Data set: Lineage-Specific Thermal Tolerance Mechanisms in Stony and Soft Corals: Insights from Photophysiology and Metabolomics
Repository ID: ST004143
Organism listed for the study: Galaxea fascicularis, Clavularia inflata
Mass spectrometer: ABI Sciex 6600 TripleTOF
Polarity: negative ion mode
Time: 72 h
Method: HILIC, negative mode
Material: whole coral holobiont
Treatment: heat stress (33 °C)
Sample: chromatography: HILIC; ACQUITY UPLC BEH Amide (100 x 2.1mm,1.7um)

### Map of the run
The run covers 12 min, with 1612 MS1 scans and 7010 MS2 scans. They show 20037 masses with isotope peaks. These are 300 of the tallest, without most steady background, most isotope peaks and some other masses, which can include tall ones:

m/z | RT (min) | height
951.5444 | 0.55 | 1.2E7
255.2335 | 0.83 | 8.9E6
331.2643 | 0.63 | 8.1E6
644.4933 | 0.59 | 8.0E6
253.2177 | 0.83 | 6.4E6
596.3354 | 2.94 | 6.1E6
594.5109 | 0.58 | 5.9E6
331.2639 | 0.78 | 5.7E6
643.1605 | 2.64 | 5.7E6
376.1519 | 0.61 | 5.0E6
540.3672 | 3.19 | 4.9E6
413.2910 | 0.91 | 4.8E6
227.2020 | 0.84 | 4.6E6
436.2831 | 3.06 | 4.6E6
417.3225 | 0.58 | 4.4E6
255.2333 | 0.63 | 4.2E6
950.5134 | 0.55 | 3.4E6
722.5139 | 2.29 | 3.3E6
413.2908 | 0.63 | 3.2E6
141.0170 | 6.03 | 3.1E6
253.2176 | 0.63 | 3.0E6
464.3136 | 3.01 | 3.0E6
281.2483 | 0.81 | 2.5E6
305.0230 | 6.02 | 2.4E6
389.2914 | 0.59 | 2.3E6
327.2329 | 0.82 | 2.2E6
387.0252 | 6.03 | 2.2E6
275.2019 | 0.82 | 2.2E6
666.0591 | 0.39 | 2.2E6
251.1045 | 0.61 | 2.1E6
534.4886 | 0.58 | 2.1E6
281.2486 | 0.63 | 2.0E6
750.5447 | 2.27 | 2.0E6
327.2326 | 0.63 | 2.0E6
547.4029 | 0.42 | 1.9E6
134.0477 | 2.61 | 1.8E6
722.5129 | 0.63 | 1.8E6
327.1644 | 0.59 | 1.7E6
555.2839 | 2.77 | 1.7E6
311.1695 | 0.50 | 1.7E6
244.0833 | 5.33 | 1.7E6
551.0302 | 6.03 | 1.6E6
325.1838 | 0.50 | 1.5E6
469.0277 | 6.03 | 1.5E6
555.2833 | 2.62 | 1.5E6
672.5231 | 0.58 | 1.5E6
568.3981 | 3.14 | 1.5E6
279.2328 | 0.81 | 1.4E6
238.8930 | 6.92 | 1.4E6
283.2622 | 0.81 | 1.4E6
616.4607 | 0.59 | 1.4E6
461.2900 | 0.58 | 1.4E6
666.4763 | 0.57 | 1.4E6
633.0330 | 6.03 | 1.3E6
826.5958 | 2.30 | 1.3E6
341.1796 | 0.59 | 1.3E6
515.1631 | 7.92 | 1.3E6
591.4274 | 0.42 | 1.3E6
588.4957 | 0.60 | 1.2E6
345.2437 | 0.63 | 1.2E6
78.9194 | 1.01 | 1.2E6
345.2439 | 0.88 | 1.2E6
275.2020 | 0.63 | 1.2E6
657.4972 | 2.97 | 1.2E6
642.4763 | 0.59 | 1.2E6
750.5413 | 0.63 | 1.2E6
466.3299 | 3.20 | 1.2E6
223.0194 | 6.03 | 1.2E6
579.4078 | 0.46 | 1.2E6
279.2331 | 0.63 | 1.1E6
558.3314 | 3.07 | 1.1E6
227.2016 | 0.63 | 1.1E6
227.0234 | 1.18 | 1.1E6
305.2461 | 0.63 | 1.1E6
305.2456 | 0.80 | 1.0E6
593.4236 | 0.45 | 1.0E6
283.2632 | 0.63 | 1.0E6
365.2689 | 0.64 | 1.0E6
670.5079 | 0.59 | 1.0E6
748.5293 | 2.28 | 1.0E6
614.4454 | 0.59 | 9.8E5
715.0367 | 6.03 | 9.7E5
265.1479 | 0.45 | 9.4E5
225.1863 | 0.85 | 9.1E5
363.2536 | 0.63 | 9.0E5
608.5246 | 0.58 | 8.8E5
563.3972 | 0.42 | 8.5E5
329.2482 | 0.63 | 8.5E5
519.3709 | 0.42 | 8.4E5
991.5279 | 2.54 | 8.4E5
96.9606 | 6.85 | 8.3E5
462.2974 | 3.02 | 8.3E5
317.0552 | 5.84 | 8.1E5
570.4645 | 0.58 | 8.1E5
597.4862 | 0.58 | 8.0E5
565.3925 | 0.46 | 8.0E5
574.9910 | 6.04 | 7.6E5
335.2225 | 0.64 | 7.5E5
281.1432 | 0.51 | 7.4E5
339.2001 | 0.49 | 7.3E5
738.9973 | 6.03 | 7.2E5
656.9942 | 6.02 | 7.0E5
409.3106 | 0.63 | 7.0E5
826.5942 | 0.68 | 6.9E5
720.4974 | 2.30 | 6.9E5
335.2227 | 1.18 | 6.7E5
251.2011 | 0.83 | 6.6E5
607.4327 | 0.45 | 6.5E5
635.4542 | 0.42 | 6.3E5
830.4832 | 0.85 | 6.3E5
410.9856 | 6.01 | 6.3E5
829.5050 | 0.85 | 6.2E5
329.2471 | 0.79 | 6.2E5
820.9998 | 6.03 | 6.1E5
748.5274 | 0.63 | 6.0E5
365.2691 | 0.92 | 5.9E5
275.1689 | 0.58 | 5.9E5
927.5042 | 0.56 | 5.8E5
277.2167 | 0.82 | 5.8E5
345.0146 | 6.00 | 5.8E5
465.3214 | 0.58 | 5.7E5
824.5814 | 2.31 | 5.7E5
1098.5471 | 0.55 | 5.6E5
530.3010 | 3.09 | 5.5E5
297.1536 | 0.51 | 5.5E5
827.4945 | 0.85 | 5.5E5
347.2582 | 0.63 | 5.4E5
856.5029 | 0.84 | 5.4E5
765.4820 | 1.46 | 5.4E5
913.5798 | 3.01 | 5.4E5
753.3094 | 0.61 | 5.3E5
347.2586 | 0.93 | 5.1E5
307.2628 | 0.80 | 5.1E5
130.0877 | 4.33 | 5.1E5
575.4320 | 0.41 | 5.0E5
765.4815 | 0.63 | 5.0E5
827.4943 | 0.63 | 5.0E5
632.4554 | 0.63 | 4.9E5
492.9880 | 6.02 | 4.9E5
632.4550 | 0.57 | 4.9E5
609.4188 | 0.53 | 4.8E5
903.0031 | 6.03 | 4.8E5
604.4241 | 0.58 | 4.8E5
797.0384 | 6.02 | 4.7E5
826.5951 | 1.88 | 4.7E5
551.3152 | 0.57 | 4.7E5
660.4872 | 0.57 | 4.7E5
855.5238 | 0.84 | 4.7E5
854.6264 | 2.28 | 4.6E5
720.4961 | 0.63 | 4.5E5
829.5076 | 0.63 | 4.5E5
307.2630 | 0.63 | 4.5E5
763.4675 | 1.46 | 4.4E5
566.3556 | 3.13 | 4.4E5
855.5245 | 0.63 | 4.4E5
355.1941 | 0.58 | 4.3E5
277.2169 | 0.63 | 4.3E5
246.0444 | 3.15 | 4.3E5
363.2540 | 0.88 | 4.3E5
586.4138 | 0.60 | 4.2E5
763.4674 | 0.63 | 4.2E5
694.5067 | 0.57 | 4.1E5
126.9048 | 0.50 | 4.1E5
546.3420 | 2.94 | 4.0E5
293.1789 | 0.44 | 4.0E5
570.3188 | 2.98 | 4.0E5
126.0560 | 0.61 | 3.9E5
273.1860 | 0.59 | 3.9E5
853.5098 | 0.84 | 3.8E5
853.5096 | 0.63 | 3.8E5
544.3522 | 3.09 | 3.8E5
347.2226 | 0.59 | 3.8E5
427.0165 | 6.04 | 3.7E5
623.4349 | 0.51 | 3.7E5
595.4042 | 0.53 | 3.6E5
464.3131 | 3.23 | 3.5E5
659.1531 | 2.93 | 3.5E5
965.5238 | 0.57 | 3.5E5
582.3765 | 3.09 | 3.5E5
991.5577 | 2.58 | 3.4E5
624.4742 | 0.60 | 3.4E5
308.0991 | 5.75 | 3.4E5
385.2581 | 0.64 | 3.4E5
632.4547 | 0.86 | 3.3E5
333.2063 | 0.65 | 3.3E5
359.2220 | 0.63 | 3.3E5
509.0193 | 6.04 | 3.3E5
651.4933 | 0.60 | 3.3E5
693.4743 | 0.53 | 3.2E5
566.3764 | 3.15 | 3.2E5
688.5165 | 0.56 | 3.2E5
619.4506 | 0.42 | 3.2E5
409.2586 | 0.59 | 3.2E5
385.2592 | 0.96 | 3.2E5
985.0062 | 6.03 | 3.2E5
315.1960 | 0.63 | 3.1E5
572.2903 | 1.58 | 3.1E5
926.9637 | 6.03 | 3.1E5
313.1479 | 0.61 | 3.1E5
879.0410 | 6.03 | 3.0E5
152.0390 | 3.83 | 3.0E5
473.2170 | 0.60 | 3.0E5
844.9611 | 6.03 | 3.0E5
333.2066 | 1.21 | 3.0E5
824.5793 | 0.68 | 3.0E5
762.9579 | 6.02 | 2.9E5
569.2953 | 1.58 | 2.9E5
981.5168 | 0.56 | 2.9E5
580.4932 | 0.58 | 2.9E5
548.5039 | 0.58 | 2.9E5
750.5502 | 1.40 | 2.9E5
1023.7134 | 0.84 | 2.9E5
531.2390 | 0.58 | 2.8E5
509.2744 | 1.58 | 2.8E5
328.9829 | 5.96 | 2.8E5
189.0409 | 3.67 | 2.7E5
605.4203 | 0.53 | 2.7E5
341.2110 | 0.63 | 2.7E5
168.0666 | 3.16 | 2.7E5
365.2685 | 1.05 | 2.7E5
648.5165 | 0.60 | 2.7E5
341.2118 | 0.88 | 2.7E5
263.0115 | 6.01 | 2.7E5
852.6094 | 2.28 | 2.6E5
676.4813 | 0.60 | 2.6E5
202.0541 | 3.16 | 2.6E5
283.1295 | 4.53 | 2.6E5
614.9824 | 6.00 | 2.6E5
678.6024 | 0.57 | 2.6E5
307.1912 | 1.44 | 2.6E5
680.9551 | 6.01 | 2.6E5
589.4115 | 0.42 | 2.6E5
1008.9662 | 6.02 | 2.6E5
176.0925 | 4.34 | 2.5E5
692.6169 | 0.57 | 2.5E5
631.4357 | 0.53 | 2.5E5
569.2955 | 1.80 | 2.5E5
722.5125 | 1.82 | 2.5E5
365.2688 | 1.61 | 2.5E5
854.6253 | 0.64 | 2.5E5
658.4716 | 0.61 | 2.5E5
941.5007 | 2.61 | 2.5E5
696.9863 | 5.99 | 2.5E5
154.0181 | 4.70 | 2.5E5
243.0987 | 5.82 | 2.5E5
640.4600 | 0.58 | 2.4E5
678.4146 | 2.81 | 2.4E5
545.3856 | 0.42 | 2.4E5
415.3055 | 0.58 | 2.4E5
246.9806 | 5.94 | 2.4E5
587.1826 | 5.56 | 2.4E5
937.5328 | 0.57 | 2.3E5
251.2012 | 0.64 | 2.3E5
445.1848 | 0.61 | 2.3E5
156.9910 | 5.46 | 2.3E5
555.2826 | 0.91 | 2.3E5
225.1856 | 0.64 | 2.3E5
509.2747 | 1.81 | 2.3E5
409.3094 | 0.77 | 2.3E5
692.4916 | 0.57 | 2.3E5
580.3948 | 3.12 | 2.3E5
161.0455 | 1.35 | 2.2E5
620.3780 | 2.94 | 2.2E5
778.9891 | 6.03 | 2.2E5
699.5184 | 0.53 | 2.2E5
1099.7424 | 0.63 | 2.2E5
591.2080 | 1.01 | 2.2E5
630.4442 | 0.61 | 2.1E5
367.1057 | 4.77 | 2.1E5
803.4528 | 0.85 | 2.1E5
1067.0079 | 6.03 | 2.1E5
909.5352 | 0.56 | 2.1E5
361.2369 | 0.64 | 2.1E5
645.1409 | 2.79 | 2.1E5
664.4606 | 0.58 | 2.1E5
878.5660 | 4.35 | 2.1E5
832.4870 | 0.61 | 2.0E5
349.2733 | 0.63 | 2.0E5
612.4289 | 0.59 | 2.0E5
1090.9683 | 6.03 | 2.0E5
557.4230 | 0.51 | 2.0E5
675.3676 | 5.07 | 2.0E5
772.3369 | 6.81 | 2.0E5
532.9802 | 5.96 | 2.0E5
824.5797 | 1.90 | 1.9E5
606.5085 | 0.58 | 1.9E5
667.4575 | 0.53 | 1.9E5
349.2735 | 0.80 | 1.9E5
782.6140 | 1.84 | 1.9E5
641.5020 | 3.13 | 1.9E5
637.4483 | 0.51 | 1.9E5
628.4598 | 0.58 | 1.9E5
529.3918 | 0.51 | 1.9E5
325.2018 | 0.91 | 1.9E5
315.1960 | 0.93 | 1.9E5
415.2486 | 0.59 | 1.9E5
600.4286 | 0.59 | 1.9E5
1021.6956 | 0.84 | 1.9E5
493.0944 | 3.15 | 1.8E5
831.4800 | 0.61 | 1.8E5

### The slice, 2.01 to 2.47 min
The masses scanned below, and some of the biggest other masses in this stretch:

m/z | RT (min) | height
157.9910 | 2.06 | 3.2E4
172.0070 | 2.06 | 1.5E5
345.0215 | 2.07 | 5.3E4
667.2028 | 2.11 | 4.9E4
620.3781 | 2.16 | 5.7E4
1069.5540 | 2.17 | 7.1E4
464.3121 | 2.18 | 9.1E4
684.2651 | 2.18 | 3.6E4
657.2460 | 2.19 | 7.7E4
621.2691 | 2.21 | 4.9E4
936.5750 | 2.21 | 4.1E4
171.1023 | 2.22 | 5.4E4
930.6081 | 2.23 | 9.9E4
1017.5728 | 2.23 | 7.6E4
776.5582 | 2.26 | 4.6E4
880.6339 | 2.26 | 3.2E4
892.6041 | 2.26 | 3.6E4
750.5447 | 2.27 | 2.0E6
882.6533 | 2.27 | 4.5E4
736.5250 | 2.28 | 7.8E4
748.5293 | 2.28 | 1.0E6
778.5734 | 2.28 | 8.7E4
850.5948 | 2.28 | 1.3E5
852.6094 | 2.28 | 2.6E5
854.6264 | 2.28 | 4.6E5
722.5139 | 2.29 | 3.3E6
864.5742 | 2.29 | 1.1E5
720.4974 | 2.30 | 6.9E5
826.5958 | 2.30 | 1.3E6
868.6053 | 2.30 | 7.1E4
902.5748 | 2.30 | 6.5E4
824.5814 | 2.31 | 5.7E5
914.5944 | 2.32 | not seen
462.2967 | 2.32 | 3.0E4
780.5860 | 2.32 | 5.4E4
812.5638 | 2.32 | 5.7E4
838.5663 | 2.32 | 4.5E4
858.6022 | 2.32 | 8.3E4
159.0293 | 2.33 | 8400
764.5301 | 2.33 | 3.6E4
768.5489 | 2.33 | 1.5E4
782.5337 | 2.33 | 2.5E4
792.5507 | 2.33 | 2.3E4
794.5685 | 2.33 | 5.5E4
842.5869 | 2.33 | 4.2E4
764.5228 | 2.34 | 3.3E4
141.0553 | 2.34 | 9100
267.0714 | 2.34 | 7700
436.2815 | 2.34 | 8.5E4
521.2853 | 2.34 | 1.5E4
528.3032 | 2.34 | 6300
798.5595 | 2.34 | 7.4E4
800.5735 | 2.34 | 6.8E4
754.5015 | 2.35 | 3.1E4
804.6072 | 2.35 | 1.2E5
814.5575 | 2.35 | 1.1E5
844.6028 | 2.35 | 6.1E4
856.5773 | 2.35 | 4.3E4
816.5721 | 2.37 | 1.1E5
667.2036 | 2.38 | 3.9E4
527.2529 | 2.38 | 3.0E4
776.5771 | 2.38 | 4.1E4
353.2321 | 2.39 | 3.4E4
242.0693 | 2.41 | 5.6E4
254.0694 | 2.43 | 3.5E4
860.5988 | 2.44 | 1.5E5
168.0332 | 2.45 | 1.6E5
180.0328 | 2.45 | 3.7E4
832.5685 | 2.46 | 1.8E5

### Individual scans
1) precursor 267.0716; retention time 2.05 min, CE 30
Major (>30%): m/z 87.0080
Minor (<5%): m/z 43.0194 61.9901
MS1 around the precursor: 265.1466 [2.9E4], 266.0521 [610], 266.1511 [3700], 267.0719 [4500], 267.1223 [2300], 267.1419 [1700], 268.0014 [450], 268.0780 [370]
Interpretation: Ion formula C9H15O9-; adduct and structure open. Estimated probability 0.96.
Assigned peaks:
87.0080 C3H3O3-

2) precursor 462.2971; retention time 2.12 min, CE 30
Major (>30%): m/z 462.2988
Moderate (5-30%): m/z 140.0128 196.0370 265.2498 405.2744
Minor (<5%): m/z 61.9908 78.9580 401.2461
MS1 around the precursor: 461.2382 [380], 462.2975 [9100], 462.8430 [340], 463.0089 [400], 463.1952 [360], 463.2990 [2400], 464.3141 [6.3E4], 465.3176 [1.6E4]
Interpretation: Ion formula C23H45NO6P-; adduct and structure open. Estimated probability 0.99.
Assigned peaks:
78.9580 O3P-
140.0128 C2H7NO4P-
196.0370 C5H11NO5P-
401.2461 C21H38O5P-
462.2988 C23H45NO6P- (precursor)

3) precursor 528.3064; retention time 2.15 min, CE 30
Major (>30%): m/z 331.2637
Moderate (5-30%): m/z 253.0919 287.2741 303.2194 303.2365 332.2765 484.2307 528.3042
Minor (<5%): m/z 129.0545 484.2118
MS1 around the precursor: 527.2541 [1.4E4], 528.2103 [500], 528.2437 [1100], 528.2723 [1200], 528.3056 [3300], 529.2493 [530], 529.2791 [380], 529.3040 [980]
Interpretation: Tentatively the lipid LPE 22:4 (C27H48NO7P, [M-H]-). Estimated probability 0.68.
Assigned peaks:
287.2741 C21H35-
331.2637 C22H35O2-
528.3042 C27H47NO7P- (precursor)

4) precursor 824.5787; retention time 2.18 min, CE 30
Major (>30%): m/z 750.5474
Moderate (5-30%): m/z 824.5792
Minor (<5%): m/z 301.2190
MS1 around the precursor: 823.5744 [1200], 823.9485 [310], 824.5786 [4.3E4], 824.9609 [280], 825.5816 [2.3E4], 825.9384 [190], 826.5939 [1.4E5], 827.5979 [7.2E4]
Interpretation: Ion formula C46H83NO9P-; adduct and structure open. Estimated probability 0.99. Class: Glycerophospholipids.

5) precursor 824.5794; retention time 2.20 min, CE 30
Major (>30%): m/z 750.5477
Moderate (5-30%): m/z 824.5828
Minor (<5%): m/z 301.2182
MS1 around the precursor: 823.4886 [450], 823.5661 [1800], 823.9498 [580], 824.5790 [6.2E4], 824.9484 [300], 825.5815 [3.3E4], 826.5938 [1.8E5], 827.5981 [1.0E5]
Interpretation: Ion formula C46H83NO9P-; adduct and structure open. Estimated probability 0.99. Class: Glycerophospholipids.

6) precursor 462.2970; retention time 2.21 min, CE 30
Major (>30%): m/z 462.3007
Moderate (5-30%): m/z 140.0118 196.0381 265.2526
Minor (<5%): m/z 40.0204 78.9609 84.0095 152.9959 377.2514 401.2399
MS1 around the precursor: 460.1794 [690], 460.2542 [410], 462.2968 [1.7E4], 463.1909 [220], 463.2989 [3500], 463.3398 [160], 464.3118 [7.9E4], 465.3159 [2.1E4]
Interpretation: Ion formula C23H45NO6P-; adduct and structure open. Estimated probability 0.99.
Assigned peaks:
40.0204 C2H2N-
84.0095 C3H2NO2-
140.0118 C2H7NO4P-
152.9959 C3H6O5P-
196.0381 C5H11NO5P-
265.2526 C18H33O-
462.3007 C23H45NO6P- (precursor)

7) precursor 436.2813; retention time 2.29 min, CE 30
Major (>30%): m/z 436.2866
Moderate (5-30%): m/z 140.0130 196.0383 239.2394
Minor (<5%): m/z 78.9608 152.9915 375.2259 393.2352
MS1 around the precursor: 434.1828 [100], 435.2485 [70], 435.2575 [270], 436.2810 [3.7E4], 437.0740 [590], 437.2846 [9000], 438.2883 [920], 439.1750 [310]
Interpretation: Ion formula C21H43NO6P-; adduct and structure open. Estimated probability 1.00.
Assigned peaks:
196.0383 C5H11NO5P-
239.2394 C16H31O-
436.2866 C21H43NO6P- (precursor)

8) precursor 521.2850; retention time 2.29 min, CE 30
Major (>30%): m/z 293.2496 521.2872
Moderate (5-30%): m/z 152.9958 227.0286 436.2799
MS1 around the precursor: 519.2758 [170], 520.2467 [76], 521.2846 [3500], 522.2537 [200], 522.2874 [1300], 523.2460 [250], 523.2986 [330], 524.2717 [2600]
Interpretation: Tentatively the lipid LPG 19:2 (C25H47O9P, [M-H]-). Estimated probability 0.52.
Assigned peaks:
152.9958 C3H6O5P-
293.2496 C19H33O2-
436.2799 C25H40O6-•
521.2872 C25H46O9P- (precursor)

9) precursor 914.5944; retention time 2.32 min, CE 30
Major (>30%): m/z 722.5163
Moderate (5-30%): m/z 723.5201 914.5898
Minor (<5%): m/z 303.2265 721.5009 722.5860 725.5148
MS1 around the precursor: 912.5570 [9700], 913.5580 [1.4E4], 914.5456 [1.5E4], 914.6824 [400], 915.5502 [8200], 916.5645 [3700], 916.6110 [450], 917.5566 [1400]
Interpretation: Best ion formula, uncertain: C50H86NNaO10P-. Another ion of the same compound would help confirm this. Estimated probability 0.52.

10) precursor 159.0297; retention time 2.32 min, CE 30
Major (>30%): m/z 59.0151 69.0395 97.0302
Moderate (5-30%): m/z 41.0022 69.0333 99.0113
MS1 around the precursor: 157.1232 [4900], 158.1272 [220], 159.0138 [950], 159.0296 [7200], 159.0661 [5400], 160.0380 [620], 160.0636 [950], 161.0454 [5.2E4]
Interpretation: By mass alone: 97.0302 C5H5O2-, 41.0022 C2HO-.

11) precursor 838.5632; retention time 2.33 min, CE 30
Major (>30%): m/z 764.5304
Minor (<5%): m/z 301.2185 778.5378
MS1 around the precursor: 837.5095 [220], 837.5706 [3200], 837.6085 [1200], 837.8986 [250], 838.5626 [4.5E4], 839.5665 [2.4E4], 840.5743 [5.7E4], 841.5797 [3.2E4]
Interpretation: Best ion formula, uncertain: C46H81NO10P-. This scan alone may not settle the call.

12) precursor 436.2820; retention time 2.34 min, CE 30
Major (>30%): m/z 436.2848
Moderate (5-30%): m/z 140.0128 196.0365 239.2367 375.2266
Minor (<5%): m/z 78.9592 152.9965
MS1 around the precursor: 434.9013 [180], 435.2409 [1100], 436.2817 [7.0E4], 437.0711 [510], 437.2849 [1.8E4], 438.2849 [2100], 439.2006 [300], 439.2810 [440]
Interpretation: Ion formula C21H43NO6P-; adduct and structure open.

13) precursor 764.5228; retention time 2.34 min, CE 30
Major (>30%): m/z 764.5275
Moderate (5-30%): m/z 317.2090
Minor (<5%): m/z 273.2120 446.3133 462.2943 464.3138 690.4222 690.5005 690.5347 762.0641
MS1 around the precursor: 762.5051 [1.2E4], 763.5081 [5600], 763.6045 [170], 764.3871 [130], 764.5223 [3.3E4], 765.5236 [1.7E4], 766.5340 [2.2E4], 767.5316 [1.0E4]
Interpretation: Best ion formula, uncertain: C43H75NO8P-.

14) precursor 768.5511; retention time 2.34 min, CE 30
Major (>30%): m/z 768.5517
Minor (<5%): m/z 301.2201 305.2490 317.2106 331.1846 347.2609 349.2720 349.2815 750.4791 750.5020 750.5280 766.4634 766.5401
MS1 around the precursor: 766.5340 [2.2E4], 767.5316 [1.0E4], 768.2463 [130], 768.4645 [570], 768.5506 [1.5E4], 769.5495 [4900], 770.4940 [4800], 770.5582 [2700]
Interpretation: Best ion formula, uncertain: C43H79NO8P-. Another ion of the same compound would help confirm this.

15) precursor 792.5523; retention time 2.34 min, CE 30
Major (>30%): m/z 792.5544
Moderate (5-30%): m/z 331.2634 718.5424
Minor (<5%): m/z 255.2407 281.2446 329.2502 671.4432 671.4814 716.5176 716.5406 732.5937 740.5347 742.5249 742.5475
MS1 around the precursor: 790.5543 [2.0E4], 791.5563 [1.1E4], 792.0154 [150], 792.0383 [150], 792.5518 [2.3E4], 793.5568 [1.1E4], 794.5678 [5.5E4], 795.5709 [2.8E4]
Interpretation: Best ion formula, uncertain: C45H79NO8P-.

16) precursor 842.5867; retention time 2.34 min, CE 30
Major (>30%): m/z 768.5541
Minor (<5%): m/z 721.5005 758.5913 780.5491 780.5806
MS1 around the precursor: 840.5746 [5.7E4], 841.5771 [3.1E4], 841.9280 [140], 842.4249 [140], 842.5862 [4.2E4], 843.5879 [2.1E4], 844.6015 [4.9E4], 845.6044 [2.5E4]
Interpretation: Ion C46H85NO10P-, likely [M+CH3COO]- of C44H82NO8P; structure open. Estimated probability 0.87. Class: Glycerophospholipids.
Assigned peaks:
758.5913 C46H80NO7-
768.5541 C43H79NO8P-

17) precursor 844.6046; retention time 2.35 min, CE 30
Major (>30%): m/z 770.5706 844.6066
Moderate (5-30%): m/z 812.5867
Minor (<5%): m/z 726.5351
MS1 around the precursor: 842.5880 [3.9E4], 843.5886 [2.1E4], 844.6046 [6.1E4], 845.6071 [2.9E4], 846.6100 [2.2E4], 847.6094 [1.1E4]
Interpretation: Likely the lipid PC 36:2 (C44H84NO8P, [M+CH3COO]-). Estimated probability 0.88.
Assigned peaks:
770.5706 C43H81NO8P-
812.5867 C45H83NO9P-
844.6066 C46H87NO10P- (precursor)

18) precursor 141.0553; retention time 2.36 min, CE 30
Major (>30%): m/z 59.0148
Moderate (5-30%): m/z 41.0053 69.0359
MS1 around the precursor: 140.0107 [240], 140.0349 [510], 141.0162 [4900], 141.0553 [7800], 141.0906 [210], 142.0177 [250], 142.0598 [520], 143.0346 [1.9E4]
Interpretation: Ion C7H9O3-, likely [M-H]- of C7H10O3; structure open. Estimated probability 0.87.
Assigned peaks:
59.0148 C2H3O2-

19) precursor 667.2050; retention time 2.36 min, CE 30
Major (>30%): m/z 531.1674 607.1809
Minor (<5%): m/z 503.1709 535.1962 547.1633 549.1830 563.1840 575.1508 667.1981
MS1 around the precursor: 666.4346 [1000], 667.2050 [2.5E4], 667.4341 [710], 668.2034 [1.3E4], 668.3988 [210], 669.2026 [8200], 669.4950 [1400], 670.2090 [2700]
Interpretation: Best ion formula, uncertain: C34H35O14-. Estimated probability 0.57.
Assigned peaks:
531.1674 C30H27O9-
535.1962 C30H31O9-
607.1809 C32H31O12-
667.1981 C34H35O14- (precursor)

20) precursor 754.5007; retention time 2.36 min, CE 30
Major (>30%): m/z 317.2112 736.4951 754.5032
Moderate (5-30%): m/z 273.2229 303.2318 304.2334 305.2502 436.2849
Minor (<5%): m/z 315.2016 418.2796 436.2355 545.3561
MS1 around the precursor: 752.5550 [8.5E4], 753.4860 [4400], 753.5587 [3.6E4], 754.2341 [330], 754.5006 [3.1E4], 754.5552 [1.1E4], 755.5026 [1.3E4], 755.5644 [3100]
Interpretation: Best ion formula, uncertain: C41H73NO9P-. Estimated probability 0.81. Class: Glycerophospholipids.
Assigned peaks:
273.2229 C19H29O-
303.2318 C20H31O2-
305.2502 C20H33O2-
317.2112 C20H29O3-
436.2849 C21H43NO6P-
736.4951 C41H71NO8P-
754.5032 C41H73NO9P- (precursor)

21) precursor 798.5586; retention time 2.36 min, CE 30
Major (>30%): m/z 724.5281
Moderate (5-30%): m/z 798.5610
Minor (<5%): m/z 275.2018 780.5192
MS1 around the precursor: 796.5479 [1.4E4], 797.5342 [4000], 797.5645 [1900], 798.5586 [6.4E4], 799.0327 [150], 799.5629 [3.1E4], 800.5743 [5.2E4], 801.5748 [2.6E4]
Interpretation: Best ion formula, uncertain: C42H82NNaO9P-. Another ion of the same compound would help confirm this. Estimated probability 0.87.
Assigned peaks:
275.2018 C18H27O2-
798.5610 C42H82NNaO9P- (precursor)

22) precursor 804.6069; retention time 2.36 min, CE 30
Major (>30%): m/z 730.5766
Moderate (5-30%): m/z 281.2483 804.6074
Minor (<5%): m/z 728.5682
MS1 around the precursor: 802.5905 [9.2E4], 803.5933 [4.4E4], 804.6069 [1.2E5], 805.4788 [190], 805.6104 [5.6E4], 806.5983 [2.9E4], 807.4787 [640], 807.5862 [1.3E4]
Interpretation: Tentatively the lipid PC O-34:1 (C42H84NO7P, [M+CH3COO]-). Estimated probability 0.54.
Assigned peaks:
281.2483 C18H33O2-
730.5766 C41H81NO7P-
804.6074 C44H87NO9P- (precursor)

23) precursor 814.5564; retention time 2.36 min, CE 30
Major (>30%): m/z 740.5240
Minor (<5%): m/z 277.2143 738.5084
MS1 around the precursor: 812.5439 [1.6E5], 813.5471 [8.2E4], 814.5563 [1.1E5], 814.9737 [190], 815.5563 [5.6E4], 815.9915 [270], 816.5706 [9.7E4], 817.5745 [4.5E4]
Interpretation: Ion C44H81NO10P-, likely [M+CH3COO]- of C42H78NO8P; structure open. Estimated probability 0.76. Class: Glycerophospholipids.
Assigned peaks:
740.5240 C41H75NO8P-

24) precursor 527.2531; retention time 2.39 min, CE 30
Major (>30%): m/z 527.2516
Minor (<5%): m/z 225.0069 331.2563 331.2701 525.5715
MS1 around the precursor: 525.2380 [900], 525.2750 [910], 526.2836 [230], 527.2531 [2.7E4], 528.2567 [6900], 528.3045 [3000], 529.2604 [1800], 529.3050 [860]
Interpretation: Best ion formula, uncertain: C23H43O11S-. This scan alone may not settle the call.

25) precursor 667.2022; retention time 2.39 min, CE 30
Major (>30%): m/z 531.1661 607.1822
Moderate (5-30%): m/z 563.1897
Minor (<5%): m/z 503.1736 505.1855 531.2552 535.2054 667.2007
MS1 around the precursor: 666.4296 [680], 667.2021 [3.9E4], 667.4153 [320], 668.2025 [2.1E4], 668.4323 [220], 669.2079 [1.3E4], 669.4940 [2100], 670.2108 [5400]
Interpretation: Best ion formula, uncertain: C34H35O14-. Estimated probability 0.57.
Assigned peaks:
531.1661 C30H27O9-
563.1897 C31H31O10-
607.1822 C32H31O12-
667.2007 C34H35O14- (precursor)

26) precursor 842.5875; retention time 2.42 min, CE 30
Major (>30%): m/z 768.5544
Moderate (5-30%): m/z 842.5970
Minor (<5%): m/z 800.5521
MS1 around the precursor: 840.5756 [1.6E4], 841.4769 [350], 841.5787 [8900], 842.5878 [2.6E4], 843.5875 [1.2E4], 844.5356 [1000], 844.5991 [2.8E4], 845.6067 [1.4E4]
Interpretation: Ion C46H85NO10P-, likely [M+CH3COO]- of C44H82NO8P; structure open. Estimated probability 0.89. Class: Glycerophospholipids.
Assigned peaks:
768.5544 C43H79NO8P-
842.5970 C46H85NO10P- (precursor)

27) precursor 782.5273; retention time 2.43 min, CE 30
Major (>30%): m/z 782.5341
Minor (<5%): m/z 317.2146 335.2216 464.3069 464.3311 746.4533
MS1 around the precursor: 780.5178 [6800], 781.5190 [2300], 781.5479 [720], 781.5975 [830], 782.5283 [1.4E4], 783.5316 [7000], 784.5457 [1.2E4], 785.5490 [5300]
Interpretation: Best ion formula, uncertain: C43H77NO9P-. Estimated probability 0.51.
Assigned peaks:
335.2216 C20H31O4-
464.3069 C27H45O4P-•
464.3311 C27H47NO3P-
782.5341 C43H77NO9P- (precursor)

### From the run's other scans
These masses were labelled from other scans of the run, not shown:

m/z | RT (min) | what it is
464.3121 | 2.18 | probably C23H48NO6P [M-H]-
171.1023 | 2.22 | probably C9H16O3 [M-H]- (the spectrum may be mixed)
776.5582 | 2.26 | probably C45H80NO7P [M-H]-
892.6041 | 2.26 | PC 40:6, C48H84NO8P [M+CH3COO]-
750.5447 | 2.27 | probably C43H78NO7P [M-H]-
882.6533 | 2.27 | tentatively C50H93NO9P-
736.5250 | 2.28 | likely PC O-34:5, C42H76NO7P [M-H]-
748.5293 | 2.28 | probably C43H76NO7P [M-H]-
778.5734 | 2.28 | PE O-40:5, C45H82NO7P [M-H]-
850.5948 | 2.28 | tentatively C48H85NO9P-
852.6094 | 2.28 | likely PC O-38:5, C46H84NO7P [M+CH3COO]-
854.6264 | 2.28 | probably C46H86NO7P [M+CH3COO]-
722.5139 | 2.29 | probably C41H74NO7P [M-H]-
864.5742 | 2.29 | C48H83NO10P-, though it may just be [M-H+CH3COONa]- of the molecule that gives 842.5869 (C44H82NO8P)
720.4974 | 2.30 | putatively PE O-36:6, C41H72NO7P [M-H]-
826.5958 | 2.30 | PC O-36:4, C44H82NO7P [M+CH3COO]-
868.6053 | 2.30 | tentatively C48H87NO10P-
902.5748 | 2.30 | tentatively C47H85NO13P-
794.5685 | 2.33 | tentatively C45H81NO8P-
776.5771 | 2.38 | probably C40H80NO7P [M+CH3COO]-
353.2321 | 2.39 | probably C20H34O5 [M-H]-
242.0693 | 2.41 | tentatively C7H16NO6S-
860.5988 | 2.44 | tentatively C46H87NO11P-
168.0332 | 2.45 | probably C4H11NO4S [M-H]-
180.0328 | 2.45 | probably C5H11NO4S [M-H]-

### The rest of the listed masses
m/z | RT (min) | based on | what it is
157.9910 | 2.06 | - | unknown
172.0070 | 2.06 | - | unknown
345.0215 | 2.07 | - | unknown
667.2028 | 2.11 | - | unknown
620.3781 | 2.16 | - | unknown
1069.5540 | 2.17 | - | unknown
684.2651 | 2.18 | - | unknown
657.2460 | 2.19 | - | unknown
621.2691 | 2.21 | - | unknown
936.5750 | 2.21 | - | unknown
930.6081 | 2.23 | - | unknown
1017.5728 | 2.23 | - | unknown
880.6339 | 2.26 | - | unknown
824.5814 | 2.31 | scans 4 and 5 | C46H83NO9P-
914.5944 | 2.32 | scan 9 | tentatively C50H86NNaO10P- (not in the survey scan, so doubtful)
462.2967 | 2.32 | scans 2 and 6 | C23H45NO6P-
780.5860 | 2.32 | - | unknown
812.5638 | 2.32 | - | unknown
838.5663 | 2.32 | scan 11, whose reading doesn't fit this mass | unknown
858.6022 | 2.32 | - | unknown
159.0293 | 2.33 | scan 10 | unknown
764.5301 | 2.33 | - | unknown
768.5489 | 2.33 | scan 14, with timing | C43H79NO8P-, probably an in-source fragment of the molecule that gives 842.5869 (C44H82NO8P)
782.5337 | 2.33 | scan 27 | tentatively C43H77NO9P-
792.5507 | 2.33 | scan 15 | tentatively C45H79NO8P-
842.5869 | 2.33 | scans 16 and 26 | probably C44H82NO8P [M+CH3COO]-
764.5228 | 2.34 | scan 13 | tentatively C43H75NO8P-
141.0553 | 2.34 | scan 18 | probably C7H10O3 [M-H]-
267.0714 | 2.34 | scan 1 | C9H15O9-
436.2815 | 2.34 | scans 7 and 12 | C21H43NO6P-
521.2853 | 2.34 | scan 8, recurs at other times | tentatively LPG 19:2, C25H47O9P [M-H]- (perhaps background, or a peak's tail)
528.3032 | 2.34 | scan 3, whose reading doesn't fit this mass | unknown
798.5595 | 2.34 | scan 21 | tentatively C42H82NNaO9P-
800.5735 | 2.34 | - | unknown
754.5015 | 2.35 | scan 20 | tentatively C41H73NO9P-
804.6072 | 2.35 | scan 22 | tentatively PC O-34:1, C42H84NO7P [M+CH3COO]-
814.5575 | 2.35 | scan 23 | probably C42H78NO8P [M+CH3COO]-
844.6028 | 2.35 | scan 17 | likely PC 36:2, C44H84NO8P [M+CH3COO]-
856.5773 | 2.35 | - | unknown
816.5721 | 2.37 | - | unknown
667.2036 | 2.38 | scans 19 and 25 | tentatively C34H35O14-
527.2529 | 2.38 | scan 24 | tentatively C23H43O11S-
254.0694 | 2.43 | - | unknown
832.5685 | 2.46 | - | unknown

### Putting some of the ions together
- At 2.33 min, 2 masses probably come from one molecule, C44H82NO8P: 842.5869 [M+CH3COO]- and 768.5489 fragment.